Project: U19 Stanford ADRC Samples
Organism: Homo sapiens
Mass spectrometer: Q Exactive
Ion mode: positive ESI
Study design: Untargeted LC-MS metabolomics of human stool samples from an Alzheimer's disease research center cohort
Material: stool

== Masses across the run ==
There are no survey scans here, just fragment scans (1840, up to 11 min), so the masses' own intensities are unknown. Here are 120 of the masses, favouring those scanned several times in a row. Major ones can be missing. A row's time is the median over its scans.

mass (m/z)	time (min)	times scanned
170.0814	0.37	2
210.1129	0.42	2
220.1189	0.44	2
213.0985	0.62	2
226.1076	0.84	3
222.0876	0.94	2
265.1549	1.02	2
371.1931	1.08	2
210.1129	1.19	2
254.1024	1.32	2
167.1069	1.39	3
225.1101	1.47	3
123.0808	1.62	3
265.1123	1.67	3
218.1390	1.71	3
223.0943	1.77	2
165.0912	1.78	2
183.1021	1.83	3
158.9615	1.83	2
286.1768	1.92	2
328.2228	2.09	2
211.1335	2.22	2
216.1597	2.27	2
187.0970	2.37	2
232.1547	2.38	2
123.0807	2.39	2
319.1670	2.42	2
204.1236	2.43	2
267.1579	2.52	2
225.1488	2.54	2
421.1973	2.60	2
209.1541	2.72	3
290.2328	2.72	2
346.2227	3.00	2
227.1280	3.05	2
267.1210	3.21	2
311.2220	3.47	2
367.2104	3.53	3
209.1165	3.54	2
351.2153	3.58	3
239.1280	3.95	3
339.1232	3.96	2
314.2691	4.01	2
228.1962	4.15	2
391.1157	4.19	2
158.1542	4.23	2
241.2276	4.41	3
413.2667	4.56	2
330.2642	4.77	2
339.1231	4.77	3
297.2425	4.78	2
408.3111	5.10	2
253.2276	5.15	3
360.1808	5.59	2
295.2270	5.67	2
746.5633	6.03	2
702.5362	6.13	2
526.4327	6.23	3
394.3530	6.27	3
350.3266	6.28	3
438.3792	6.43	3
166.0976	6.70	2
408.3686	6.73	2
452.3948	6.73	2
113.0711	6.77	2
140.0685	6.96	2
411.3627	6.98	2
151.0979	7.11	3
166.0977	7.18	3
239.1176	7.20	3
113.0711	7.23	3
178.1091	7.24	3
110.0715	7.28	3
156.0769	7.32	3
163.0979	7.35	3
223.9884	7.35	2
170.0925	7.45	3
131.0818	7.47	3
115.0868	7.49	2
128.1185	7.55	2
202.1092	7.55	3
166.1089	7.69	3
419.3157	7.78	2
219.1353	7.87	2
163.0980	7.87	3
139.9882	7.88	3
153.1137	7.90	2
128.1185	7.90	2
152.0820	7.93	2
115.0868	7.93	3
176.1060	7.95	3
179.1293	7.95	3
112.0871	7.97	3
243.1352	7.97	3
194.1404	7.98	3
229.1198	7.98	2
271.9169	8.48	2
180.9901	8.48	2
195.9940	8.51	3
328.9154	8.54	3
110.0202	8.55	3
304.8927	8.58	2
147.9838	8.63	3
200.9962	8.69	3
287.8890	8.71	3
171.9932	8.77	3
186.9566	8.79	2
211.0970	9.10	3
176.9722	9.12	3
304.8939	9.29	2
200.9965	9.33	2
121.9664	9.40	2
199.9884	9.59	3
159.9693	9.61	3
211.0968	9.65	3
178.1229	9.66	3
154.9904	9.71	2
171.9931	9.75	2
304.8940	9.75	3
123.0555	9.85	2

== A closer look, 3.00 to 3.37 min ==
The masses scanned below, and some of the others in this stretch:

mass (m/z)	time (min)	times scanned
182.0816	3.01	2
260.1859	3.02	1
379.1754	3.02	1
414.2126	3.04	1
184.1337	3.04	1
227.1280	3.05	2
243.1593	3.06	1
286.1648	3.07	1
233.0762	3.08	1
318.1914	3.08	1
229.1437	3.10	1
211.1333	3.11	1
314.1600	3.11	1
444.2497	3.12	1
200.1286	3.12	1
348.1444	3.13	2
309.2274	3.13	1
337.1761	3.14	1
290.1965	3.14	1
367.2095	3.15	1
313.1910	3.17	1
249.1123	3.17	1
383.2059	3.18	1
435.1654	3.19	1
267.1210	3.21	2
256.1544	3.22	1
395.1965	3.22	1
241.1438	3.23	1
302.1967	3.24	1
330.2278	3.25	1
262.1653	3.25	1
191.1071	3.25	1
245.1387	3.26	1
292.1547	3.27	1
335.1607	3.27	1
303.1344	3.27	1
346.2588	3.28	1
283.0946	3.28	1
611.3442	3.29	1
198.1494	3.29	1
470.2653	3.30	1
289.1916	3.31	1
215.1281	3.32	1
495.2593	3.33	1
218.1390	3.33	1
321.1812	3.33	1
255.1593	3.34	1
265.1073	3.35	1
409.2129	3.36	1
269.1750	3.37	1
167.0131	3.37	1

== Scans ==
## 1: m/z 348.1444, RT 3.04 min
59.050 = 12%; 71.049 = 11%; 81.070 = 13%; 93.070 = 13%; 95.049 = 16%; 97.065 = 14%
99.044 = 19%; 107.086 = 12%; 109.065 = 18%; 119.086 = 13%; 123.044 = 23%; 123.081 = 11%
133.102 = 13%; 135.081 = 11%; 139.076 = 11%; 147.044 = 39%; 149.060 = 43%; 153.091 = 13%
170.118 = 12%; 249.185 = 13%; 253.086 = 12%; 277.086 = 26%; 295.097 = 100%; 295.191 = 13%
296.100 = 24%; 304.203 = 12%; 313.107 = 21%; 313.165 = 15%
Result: C18H22NO6+; most likely C18H18O6 as [M+NH4]+. No structure assigned. (p = 0.98).
Annotated peaks: 313.107 = C18H17O5+ loss of H2O + NH3; 295.097 = C18H15O4+ loss of 2 H2O + NH3; 277.086 = C18H13O3+; 253.086 = C16H13O3+; 170.118 = C9H16NO2+; 153.091 = C9H13O2+; 149.060 = C9H9O2+; 147.044 = C9H7O2+; 139.076 = C8H11O2+; 135.081 = C9H11O+; 133.102 = C10H13+; 123.081 = C8H11O+; 123.044 = C7H7O2+; 119.086 = C9H11+; 109.065 = C7H9O+; 107.086 = C8H11+; 99.044 = C5H7O2+; 97.065 = C6H9O+; 95.049 = C6H7O+; 93.070 = C7H9+; 81.070 = C6H9+; 71.049 = C4H7O+; 59.050 = C3H7O+

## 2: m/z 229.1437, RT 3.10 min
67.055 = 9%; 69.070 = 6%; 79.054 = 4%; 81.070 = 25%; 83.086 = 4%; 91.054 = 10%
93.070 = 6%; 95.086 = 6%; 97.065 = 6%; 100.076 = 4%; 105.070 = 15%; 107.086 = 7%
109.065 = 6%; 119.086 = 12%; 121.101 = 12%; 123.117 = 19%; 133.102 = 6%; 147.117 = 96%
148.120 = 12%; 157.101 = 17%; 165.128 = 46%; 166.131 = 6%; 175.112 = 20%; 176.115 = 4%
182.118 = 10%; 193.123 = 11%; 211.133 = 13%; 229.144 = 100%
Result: [M+H]+ of C12H20O4. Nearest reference: FA 12:2;O2; the fit is partial.
Annotated peaks: 229.144 = C12H21O4+ precursor; 193.123 = C12H17O2+ loss of 2 H2O; 175.112 = C12H15O+ loss of 3 H2O; 165.128 = C11H17O+ loss of CH2O2 + H2O; 157.101 = C12H13+; 147.117 = C11H15+; 133.102 = C10H13+; 123.117 = C9H15+; 121.101 = C9H13+; 119.086 = C9H11+; 109.065 = C7H9O+; 107.086 = C8H11+; 105.070 = C8H9+; 97.065 = C6H9O+; 95.086 = C7H11+; 93.070 = C7H9+; 91.054 = C7H7+; 83.086 = C6H11+; 81.070 = C6H9+; 79.054 = C6H7+; 69.070 = C5H9+; 67.055 = C5H7+

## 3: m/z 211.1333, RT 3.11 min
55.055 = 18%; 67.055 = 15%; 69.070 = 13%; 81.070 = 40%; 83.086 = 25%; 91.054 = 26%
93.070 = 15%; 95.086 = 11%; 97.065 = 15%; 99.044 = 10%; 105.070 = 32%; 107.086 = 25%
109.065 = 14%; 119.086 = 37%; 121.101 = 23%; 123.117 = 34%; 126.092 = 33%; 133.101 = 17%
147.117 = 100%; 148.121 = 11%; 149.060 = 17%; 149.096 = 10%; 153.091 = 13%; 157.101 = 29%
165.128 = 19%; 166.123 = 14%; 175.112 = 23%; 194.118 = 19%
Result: Elutes with scan 2, and the two masses fit one molecule, C12H20O4, as [M+H]+ there and [M+H-H2O]+ here. That would make the ion C12H19O3+.
Annotated peaks: 175.112 = C12H15O+ loss of 2 H2O; 165.128 = C11H17O+ loss of CH2O2; 157.101 = C12H13+ loss of 3 H2O; 153.091 = C9H13O2+ loss of C3H6O; 149.096 = C10H13O+ loss of C2H6O2; 149.060 = C9H9O2+; 147.117 = C11H15+ loss of CH2O2 + H2O; 133.101 = C10H13+ loss of C2H6O3; 123.117 = C9H15+ loss of C3H4O3; 121.101 = C9H13+ loss of C3H6O3; 119.086 = C9H11+ loss of C3H8O3; 109.065 = C7H9O+; 107.086 = C8H11+; 105.070 = C8H9+; 99.044 = C5H7O2+; 97.065 = C6H9O+; 95.086 = C7H11+; 93.070 = C7H9+; 91.054 = C7H7+; 83.086 = C6H11+; 81.070 = C6H9+; 69.070 = C5H9+; 67.055 = C5H7+; 55.055 = C4H7+

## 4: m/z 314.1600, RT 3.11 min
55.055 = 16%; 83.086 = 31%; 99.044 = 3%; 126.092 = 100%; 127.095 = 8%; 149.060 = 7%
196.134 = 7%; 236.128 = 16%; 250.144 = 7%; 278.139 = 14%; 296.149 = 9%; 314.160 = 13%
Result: Ion formula C15H24NO6+; adduct and structure open. (p = 0.97). Class: Carboxylic acids and derivatives.
Annotated peaks: 314.160 = C15H24NO6+ precursor; 296.149 = C15H22NO5+ loss of H2O; 278.139 = C15H20NO4+ loss of 2 H2O; 250.144 = C14H20NO3+ loss of CH2O2 + H2O; 236.128 = C13H18NO3+ loss of C2H6O3; 196.134 = C11H18NO2+; 149.060 = C9H9O2+; 126.092 = C7H12NO+; 83.086 = C6H11+; 55.055 = C4H7+

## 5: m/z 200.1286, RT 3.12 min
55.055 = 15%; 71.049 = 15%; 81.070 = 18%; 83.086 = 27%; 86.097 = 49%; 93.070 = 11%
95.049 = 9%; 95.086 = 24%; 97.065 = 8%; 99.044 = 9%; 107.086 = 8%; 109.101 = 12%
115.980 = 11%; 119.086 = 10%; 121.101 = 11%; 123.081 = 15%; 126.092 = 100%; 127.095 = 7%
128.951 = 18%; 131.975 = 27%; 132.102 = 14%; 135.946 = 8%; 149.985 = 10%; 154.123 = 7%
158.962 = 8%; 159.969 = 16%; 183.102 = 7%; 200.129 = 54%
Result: Ion formula C10H18NO3+; adduct and structure open. (p = 0.97).
Annotated peaks: 200.129 = C10H18NO3+ precursor; 183.102 = C10H15O3+ loss of NH3; 154.123 = C9H16NO+ loss of CH2O2; 132.102 = C6H14NO2+ loss of C4H4O; 126.092 = C7H12NO+ loss of C3H6O2; 123.081 = C8H11O+ loss of C2H7NO2; 121.101 = C9H13+ loss of CH5NO3; 119.086 = C9H11+; 109.101 = C8H13+ loss of C2H5NO3; 107.086 = C8H11+ loss of C2H7NO3; 99.044 = C5H7O2+; 97.065 = C6H9O+; 95.086 = C7H11+; 95.049 = C6H7O+; 93.070 = C7H9+; 86.097 = C5H12N+; 83.086 = C6H11+; 81.070 = C6H9+; 71.049 = C4H7O+; 55.055 = C4H7+

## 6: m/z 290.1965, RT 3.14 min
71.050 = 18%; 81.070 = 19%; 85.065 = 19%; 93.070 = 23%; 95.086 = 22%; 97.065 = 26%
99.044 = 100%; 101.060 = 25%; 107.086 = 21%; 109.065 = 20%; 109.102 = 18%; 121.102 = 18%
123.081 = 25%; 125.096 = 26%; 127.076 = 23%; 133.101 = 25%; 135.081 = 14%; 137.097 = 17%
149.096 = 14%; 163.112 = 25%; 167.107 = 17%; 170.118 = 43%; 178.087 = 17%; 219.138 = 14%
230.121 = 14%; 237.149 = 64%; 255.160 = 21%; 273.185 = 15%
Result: Ion formula C14H28NO5+; adduct and structure open. (p = 0.94).
Annotated peaks: 255.160 = C14H23O4+ loss of H2O + NH3; 237.149 = C14H21O3+ loss of 2 H2O + NH3; 219.138 = C14H19O2+; 170.118 = C9H16NO2+; 163.112 = C11H15O+; 149.096 = C10H13O+; 137.097 = C9H13O+; 135.081 = C9H11O+; 133.101 = C10H13+; 127.076 = C7H11O2+; 125.096 = C8H13O+; 123.081 = C8H11O+; 121.102 = C9H13+; 109.102 = C8H13+; 109.065 = C7H9O+; 107.086 = C8H11+; 101.060 = C5H9O2+; 99.044 = C5H7O2+; 97.065 = C6H9O+; 95.086 = C7H11+; 93.070 = C7H9+; 85.065 = C5H9O+; 81.070 = C6H9+; 71.050 = C4H7O+

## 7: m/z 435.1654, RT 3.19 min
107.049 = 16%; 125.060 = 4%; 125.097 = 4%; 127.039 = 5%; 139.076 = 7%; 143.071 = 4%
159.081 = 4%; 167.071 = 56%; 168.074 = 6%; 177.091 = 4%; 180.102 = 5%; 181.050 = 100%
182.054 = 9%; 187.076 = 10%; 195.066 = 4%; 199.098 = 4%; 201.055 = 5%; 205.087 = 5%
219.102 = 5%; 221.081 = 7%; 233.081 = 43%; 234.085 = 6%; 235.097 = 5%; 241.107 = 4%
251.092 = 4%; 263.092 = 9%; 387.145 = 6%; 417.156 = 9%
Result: C22H27O9+; most likely C22H26O9 as [M+H]+. No structure assigned. (p = 0.95). Class: Furanoid lignans.
Annotated peaks: 417.156 = C22H25O8+ loss of H2O; 387.145 = C21H23O7+ loss of CH4O2; 263.092 = C14H15O5+; 235.097 = C13H15O4+; 233.081 = C13H13O4+; 221.081 = C12H13O4+; 219.102 = C13H15O3+; 205.087 = C12H13O3+; 201.055 = C12H9O3+; 199.098 = C10H15O4+; 187.076 = C12H11O2+; 181.050 = C9H9O4+; 167.071 = C9H11O3+; 143.071 = C7H11O3+; 139.076 = C8H11O2+; 127.039 = C6H7O3+; 107.049 = C7H7O+
Ranked candidates for C22H26O9 [M+H]+: 45% Ciwujiatone, COc1cc(C(=O)C2COC(c3cc(OC)c(O)c(OC)c3)C2CO)cc(OC)c1O; 3% COc1cc(C2OCC3C2COC3(O)c2cc(OC)c(O)c(OC)c2)cc(OC)c1O (in silico); 52% none of these

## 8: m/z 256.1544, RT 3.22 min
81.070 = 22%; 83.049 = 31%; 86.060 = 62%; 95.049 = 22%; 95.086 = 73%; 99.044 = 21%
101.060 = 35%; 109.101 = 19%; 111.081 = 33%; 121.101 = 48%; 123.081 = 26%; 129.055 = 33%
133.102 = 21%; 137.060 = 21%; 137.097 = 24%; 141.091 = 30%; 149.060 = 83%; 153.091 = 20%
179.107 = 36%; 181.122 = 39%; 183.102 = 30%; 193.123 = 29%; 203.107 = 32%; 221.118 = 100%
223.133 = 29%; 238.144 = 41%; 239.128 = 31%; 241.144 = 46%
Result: Tentative composition C13H22NO4+. (p = 0.81).
Annotated peaks: 239.128 = C13H19O4+ loss of NH3; 238.144 = C13H20NO3+ loss of H2O; 221.118 = C13H17O3+ loss of H2O + NH3; 203.107 = C13H15O2+ loss of 2 H2O + NH3; 193.123 = C12H17O2+ loss of CH5NO2; 183.102 = C10H15O3+ loss of C3H7NO; 181.122 = C11H17O2+ loss of C2H5NO2; 179.107 = C11H15O2+ loss of C2H7NO2; 153.091 = C9H13O2+; 141.091 = C8H13O2+; 137.097 = C9H13O+; 137.060 = C8H9O2+; 133.102 = C10H13+; 129.055 = C6H9O3+; 123.081 = C8H11O+; 121.101 = C9H13+; 111.081 = C7H11O+; 109.101 = C8H13+; 101.060 = C5H9O2+; 99.044 = C5H7O2+; 95.086 = C7H11+; 95.049 = C6H7O+; 83.049 = C5H7O+; 81.070 = C6H9+

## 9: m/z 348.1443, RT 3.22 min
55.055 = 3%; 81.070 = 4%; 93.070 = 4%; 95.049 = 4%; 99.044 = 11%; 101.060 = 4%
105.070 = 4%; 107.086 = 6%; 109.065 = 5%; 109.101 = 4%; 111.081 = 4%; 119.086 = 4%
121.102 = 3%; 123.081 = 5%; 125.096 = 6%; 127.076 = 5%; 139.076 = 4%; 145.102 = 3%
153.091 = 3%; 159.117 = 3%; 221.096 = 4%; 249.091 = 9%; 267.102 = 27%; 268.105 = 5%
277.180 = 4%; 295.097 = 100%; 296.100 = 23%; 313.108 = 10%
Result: C18H22NO6+; most likely C18H18O6 as [M+NH4]+. No structure assigned. (p = 0.94).
Annotated peaks: 313.108 = C18H17O5+ loss of H2O + NH3; 295.097 = C18H15O4+ loss of 2 H2O + NH3; 267.102 = C17H15O3+; 249.091 = C17H13O2+; 127.076 = C7H11O2+; 125.096 = C8H13O+; 123.081 = C8H11O+; 119.086 = C9H11+; 109.101 = C8H13+; 109.065 = C7H9O+; 107.086 = C8H11+; 99.044 = C5H7O2+; 95.049 = C6H7O+; 93.070 = C7H9+; 81.070 = C6H9+
Ranked candidates for C18H18O6 [M+NH4]+: 20% O=C(O)CCc1ccc(O)c(-c2cc(CCC(=O)O)ccc2O)c1; 5% 2,2-bis(3-hydroxyphenyl)hexanedioic acid, O=C(O)CCCC(C(=O)O)(c1cccc(O)c1)c1cccc(O)c1; 75% none of these

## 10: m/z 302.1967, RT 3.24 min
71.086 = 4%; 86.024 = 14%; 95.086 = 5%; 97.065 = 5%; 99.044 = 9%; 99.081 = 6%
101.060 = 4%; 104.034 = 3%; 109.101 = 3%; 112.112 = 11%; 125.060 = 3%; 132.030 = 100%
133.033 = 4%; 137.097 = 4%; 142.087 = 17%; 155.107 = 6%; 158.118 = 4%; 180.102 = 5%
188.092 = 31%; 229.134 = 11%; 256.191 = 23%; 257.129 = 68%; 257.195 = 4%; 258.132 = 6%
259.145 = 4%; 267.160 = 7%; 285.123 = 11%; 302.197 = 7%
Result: C15H28NO5+; most likely C15H27NO5 as [M+H]+. No structure assigned. (p = 0.96). Class: Carboxylic acids and derivatives.
Annotated peaks: 302.197 = C15H28NO5+ precursor; 267.160 = C15H23O4+ loss of H2O + NH3; 256.191 = C14H26NO3+ loss of CH2O2; 188.092 = C8H14NO4+; 155.107 = C9H15O2+; 142.087 = C7H12NO2+; 132.030 = C4H6NO4+; 112.112 = C7H14N+; 101.060 = C5H9O2+; 99.081 = C6H11O+; 99.044 = C5H7O2+; 97.065 = C6H9O+; 95.086 = C7H11+; 86.024 = C3H4NO2+; 71.086 = C5H11+

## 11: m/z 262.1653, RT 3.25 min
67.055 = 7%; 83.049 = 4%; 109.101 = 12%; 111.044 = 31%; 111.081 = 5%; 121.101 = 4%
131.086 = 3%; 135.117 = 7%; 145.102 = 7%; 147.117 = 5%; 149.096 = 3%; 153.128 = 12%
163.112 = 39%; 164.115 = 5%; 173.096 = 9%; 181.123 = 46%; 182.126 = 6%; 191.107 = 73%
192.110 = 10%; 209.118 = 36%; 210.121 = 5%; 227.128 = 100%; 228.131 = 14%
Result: C12H24NO5+; most likely C12H20O5 as [M+NH4]+. No structure assigned. (p = 0.99).
Annotated peaks: 227.128 = C12H19O4+ loss of H2O + NH3; 209.118 = C12H17O3+ loss of 2 H2O + NH3; 191.107 = C12H15O2+; 181.123 = C11H17O2+; 173.096 = C12H13O+; 163.112 = C11H15O+; 153.128 = C10H17O+; 147.117 = C11H15+; 145.102 = C11H13+; 135.117 = C10H15+; 121.101 = C9H13+; 111.081 = C7H11O+; 111.044 = C6H7O2+; 109.101 = C8H13+; 67.055 = C5H7+

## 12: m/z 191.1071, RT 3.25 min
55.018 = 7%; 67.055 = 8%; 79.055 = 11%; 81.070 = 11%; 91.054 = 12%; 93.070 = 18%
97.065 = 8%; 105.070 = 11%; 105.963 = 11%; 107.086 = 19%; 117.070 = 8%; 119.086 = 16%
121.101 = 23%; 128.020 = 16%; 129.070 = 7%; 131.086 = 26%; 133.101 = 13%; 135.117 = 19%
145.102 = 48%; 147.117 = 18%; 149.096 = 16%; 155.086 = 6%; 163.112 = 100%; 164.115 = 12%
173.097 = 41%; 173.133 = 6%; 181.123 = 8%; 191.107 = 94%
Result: Ion formula C12H15O2+; adduct and structure open. Possibly formed in the source. (p = 1.00).
Annotated peaks: 191.107 = C12H15O2+ precursor; 173.097 = C12H13O+ loss of H2O; 163.112 = C11H15O+ loss of CO; 155.086 = C12H11+ loss of 2 H2O; 149.096 = C10H13O+ loss of C2H2O; 147.117 = C11H15+ loss of CO2; 145.102 = C11H13+ loss of CH2O2; 135.117 = C10H15+ loss of C2O2; 133.101 = C10H13+ loss of C2H2O2; 131.086 = C10H11+ loss of C2H4O2; 129.070 = C10H9+ loss of C2H6O2; 121.101 = C9H13+ loss of C3H2O2; 119.086 = C9H11+ loss of C3H4O2; 117.070 = C9H9+ loss of C3H6O2; 107.086 = C8H11+ loss of C4H4O2; 105.070 = C8H9+ loss of C4H6O2; 97.065 = C6H9O+ loss of C6H6O; 93.070 = C7H9+ loss of C5H6O2; 91.054 = C7H7+; 81.070 = C6H9+; 79.055 = C6H7+; 67.055 = C5H7+; 55.018 = C3H3O+

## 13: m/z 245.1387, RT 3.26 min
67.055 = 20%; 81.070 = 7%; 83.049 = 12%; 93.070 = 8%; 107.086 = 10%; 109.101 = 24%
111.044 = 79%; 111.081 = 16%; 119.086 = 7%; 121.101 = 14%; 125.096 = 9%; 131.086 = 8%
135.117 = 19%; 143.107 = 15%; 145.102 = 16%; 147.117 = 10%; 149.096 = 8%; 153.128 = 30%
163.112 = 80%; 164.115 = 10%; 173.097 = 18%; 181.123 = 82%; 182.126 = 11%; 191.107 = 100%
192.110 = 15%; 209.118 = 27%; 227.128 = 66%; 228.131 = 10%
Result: Comes out with scan 11, and together they fit one molecule, C12H20O5, as [M+NH4]+ there and [M+H]+ here. That would make the ion C12H21O5+.
Annotated peaks: 227.128 = C12H19O4+ loss of H2O; 209.118 = C12H17O3+ loss of 2 H2O; 191.107 = C12H15O2+ loss of 3 H2O; 181.123 = C11H17O2+ loss of CH2O2 + H2O; 173.097 = C12H13O+; 163.112 = C11H15O+; 153.128 = C10H17O+ loss of C2H4O4; 149.096 = C10H13O+; 147.117 = C11H15+; 145.102 = C11H13+; 143.107 = C8H15O2+; 135.117 = C10H15+; 131.086 = C10H11+; 125.096 = C8H13O+; 121.101 = C9H13+; 119.086 = C9H11+; 111.081 = C7H11O+; 111.044 = C6H7O2+; 109.101 = C8H13+; 107.086 = C8H11+; 93.070 = C7H9+; 83.049 = C5H7O+; 81.070 = C6H9+; 67.055 = C5H7+
Ranked candidates for C12H20O5 [M+H]+: 18% 4-Oxododecanedioic acid, O=C(O)CCCCCCCC(=O)CCC(=O)O; 82% none of these

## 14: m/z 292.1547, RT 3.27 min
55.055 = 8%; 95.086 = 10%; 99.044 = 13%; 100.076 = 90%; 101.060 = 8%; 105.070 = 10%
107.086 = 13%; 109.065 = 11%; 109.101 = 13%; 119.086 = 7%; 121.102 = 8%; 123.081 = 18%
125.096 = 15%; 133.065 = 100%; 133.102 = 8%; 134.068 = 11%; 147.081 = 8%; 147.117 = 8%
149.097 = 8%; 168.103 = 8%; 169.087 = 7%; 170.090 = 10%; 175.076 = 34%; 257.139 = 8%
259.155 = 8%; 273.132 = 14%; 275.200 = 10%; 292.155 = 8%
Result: Ion formula C16H22NO4+; adduct and structure open. (p = 1.00).
Annotated peaks: 292.155 = C16H22NO4+ precursor; 175.076 = C11H11O2+; 169.087 = C9H13O3+; 168.103 = C9H14NO2+; 149.097 = C10H13O+; 147.117 = C11H15+; 147.081 = C10H11O+; 133.102 = C10H13+; 133.065 = C9H9O+; 125.096 = C8H13O+; 123.081 = C8H11O+; 121.102 = C9H13+; 119.086 = C9H11+; 109.101 = C8H13+; 109.065 = C7H9O+; 107.086 = C8H11+; 105.070 = C8H9+; 101.060 = C5H9O2+; 100.076 = C5H10NO+; 99.044 = C5H7O2+; 95.086 = C7H11+; 55.055 = C4H7+

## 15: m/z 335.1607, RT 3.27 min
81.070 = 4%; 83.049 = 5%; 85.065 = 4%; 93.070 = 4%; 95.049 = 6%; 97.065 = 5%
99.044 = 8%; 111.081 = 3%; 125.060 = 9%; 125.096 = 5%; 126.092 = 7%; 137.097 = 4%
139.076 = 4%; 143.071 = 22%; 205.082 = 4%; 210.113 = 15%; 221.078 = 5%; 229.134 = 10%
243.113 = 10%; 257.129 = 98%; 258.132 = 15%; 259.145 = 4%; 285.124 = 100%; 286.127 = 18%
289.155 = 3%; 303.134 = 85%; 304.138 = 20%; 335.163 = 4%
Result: C17H23N2O5+; most likely C17H22N2O5 as [M+H]+. No structure assigned. (p = 0.96).
Annotated peaks: 335.163 = C17H23N2O5+ precursor; 303.134 = C16H19N2O4+ loss of CH4O; 285.124 = C16H17N2O3+; 259.145 = C15H19N2O2+ loss of C2H4O3; 257.129 = C15H17N2O2+ loss of C2H6O3; 243.113 = C14H15N2O2+ loss of C3H8O3; 229.134 = C14H17N2O+; 210.113 = C11H16NO3+; 205.082 = C7H13N2O5+; 143.071 = C7H11O3+; 139.076 = C8H11O2+; 126.092 = C7H12NO+; 125.096 = C8H13O+; 125.060 = C7H9O2+; 99.044 = C5H7O2+; 97.065 = C6H9O+; 95.049 = C6H7O+; 93.070 = C7H9+; 83.049 = C5H7O+

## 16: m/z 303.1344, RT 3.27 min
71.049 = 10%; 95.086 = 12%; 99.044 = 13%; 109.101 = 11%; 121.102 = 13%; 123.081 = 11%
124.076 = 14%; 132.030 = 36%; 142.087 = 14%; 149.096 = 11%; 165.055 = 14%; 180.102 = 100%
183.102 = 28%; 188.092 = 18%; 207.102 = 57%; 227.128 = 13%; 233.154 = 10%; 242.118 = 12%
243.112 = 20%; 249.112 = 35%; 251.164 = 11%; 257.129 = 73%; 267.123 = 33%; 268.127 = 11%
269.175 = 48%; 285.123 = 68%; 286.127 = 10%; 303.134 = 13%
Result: Ion formula C16H19N2O4+; adduct and structure open. (p = 1.00).
Annotated peaks: 303.134 = C16H19N2O4+ precursor; 285.123 = C16H17N2O3+ loss of H2O; 257.129 = C15H17N2O2+ loss of CH2O2; 249.112 = C14H17O4+ loss of C2H2N2; 243.112 = C14H15N2O2+ loss of C2H4O2; 242.118 = C15H16NO2+ loss of CH3NO2; 207.102 = C12H15O3+ loss of C4H4N2O; 188.092 = C8H14NO4+; 183.102 = C10H15O3+; 180.102 = C10H14NO2+; 165.055 = C9H9O3+; 149.096 = C10H13O+; 142.087 = C7H12NO2+; 132.030 = C4H6NO4+; 124.076 = C7H10NO+; 123.081 = C8H11O+; 121.102 = C9H13+; 109.101 = C8H13+; 99.044 = C5H7O2+; 95.086 = C7H11+; 71.049 = C4H7O+

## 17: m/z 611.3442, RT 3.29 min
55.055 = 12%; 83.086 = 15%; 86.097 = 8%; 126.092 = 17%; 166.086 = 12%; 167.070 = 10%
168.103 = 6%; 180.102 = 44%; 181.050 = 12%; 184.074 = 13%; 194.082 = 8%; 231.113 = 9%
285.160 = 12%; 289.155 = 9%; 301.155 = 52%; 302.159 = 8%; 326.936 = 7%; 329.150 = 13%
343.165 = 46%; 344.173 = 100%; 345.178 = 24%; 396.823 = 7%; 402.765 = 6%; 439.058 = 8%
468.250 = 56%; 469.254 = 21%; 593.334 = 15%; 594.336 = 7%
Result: C33H47N4O7+; most likely C33H46N4O7 as [M+H]+. No structure assigned. (p = 0.94). Class: Tetrapyrroles and derivatives.
Annotated peaks: 593.334 = C33H45N4O6+ loss of H2O; 468.250 = C26H34N3O5+; 344.173 = C19H24N2O4+•; 343.165 = C19H23N2O4+; 329.150 = C18H21N2O4+; 301.155 = C17H21N2O3+; 289.155 = C16H21N2O3+; 285.160 = C17H21N2O2+; 231.113 = C13H15N2O2+; 194.082 = C10H12NO3+; 181.050 = C9H9O4+; 180.102 = C10H14NO2+; 168.103 = C9H14NO2+; 167.070 = C9H11O3+; 166.086 = C9H12NO2+; 126.092 = C7H12NO+; 86.097 = C5H12N+; 83.086 = C6H11+; 55.055 = C4H7+

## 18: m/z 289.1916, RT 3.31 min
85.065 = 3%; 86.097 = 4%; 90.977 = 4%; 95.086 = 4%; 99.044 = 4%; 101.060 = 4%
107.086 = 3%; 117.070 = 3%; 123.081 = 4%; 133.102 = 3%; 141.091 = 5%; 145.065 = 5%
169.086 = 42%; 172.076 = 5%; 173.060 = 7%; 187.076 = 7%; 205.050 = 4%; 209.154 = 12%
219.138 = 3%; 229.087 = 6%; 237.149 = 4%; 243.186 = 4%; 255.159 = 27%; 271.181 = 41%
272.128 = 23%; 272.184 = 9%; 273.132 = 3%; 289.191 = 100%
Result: Tentative composition C17H25N2O2+.

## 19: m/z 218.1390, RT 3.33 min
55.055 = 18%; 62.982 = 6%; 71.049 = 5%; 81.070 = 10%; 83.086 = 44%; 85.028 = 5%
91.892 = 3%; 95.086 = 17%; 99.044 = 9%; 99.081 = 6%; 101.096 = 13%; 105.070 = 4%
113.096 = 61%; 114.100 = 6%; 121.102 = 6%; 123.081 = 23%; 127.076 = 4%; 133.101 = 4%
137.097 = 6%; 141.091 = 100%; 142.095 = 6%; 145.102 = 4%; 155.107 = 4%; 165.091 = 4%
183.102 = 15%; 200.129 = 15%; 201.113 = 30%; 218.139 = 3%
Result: Ion formula C10H20NO4+; adduct and structure open. (p = 1.00).
Annotated peaks: 218.139 = C10H20NO4+ precursor; 201.113 = C10H17O4+ loss of NH3; 200.129 = C10H18NO3+ loss of H2O; 183.102 = C10H15O3+ loss of H2O + NH3; 165.091 = C10H13O2+ loss of 2 H2O + NH3; 141.091 = C8H13O2+ loss of C2H7NO2; 137.097 = C9H13O+; 127.076 = C7H11O2+ loss of C3H9NO2; 123.081 = C8H11O+; 121.102 = C9H13+; 113.096 = C7H13O+; 105.070 = C8H9+; 101.096 = C6H13O+; 99.081 = C6H11O+; 99.044 = C5H7O2+; 95.086 = C7H11+; 85.028 = C4H5O2+; 83.086 = C6H11+; 81.070 = C6H9+; 71.049 = C4H7O+; 55.055 = C4H7+

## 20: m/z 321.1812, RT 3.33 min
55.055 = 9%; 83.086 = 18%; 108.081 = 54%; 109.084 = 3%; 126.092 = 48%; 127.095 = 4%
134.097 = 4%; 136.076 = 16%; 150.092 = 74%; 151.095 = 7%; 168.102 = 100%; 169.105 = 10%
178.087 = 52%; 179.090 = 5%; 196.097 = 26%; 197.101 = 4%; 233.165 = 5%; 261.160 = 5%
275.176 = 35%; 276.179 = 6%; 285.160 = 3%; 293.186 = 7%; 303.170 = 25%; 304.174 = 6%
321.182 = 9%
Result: Ion formula C17H25N2O4+; adduct and structure open. (p = 1.00).
Annotated peaks: 321.182 = C17H25N2O4+ precursor; 303.170 = C17H23N2O3+ loss of H2O; 293.186 = C16H25N2O3+ loss of CO; 275.176 = C16H23N2O2+ loss of CH2O2; 261.160 = C15H21N2O2+ loss of C2H4O2; 233.165 = C14H21N2O+ loss of C3H4O3; 196.097 = C10H14NO3+; 178.087 = C10H12NO2+; 168.102 = C9H14NO2+; 150.092 = C9H12NO+; 136.076 = C8H10NO+; 126.092 = C7H12NO+; 108.081 = C7H10N+; 83.086 = C6H11+; 55.055 = C4H7+

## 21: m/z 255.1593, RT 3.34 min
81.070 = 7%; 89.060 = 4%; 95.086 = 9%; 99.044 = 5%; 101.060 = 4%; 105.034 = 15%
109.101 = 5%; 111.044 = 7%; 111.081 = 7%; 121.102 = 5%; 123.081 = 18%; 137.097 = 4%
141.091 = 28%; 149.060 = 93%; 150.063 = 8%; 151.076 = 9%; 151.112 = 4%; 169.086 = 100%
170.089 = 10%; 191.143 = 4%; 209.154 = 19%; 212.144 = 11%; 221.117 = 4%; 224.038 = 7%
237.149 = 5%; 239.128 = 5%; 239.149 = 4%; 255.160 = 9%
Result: C14H23O4+; most likely C14H22O4 as [M+H]+. No structure assigned. (p = 0.93).
Annotated peaks: 255.160 = C14H23O4+ precursor; 239.128 = C13H19O4+ loss of CH4; 237.149 = C14H21O3+ loss of H2O; 221.117 = C13H17O3+; 209.154 = C13H21O2+ loss of CH2O2; 169.086 = C9H13O3+ loss of C5H10O; 151.076 = C9H11O2+; 141.091 = C8H13O2+; 123.081 = C8H11O+; 121.102 = C9H13+; 111.081 = C7H11O+; 111.044 = C6H7O2+; 109.101 = C8H13+; 105.034 = C7H5O+; 101.060 = C5H9O2+; 99.044 = C5H7O2+; 95.086 = C7H11+; 81.070 = C6H9+

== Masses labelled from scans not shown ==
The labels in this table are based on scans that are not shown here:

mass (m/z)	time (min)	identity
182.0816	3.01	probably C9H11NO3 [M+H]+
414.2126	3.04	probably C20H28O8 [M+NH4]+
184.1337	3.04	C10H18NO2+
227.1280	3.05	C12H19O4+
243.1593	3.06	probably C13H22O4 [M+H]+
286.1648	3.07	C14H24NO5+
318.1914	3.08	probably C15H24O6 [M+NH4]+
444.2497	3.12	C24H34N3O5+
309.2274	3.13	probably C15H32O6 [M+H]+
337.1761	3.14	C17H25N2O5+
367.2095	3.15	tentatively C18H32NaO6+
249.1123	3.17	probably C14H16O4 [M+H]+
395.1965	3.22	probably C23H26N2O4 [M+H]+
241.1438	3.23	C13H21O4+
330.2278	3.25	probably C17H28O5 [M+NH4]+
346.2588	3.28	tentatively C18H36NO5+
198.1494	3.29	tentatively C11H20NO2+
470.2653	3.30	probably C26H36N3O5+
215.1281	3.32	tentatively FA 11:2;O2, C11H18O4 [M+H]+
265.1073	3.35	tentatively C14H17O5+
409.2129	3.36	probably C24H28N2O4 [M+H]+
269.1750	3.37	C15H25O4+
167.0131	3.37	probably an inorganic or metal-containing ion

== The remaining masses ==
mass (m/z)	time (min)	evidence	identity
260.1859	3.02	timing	probably [M+NH4]+ of the molecule that gives 243.1593 (C13H22O4)
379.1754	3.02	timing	probably [M+H-H2O]+ of the molecule that gives 414.2126 (C20H28O8)
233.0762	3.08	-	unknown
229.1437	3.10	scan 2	tentatively FA 12:2;O2 or an isomer, C12H20O4 [M+H]+
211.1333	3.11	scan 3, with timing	probably [M+H-H2O]+ of the molecule that gives 229.1437 (tentatively FA 12:2;O2 or an isomer)
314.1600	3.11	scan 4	C15H24NO6+
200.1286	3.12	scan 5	C10H18NO3+
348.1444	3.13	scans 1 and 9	probably C18H18O6 [M+NH4]+
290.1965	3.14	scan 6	C14H28NO5+
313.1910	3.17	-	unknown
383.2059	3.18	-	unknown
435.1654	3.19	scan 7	probably C22H26O9 [M+H]+
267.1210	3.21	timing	probably [M+Na]+ of the molecule that gives 245.1387 (C12H20O5)
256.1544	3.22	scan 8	tentatively C13H22NO4+
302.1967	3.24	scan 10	probably C15H27NO5 [M+H]+
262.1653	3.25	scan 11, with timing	probably [M+NH4]+ of the molecule that gives 245.1387 (C12H20O5)
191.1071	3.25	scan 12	C12H15O2+
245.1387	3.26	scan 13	probably C12H20O5 [M+H]+
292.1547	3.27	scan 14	C16H22NO4+
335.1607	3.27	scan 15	probably C17H22N2O5 [M+H]+
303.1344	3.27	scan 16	C16H19N2O4+
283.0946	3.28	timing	probably [M+K]+ of the molecule that gives 245.1387 (C12H20O5)
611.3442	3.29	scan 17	probably C33H46N4O7 [M+H]+
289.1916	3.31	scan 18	tentatively C17H25N2O2+
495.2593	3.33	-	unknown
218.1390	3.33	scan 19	C10H20NO4+
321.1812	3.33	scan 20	C17H25N2O4+
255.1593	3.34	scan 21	probably C14H22O4 [M+H]+

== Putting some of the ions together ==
- At 3.04 min, 2 masses probably come from one molecule, C20H28O8: 414.2126 [M+NH4]+ and 379.1754 [M+H-H2O]+.
- At 3.06 min, 2 masses probably come from one molecule, C13H22O4: 243.1593 [M+H]+ and 260.1859 [M+NH4]+.
- At 3.10 min, 2 masses probably come from one molecule, tentatively FA 12:2;O2 or an isomer (C12H20O4): 229.1437 [M+H]+ and 211.1333 [M+H-H2O]+.
- At 3.26 min, 4 masses probably come from one molecule, C12H20O5: 245.1387 [M+H]+, 267.1210 [M+Na]+, 262.1653 [M+NH4]+ and 283.0946 [M+K]+.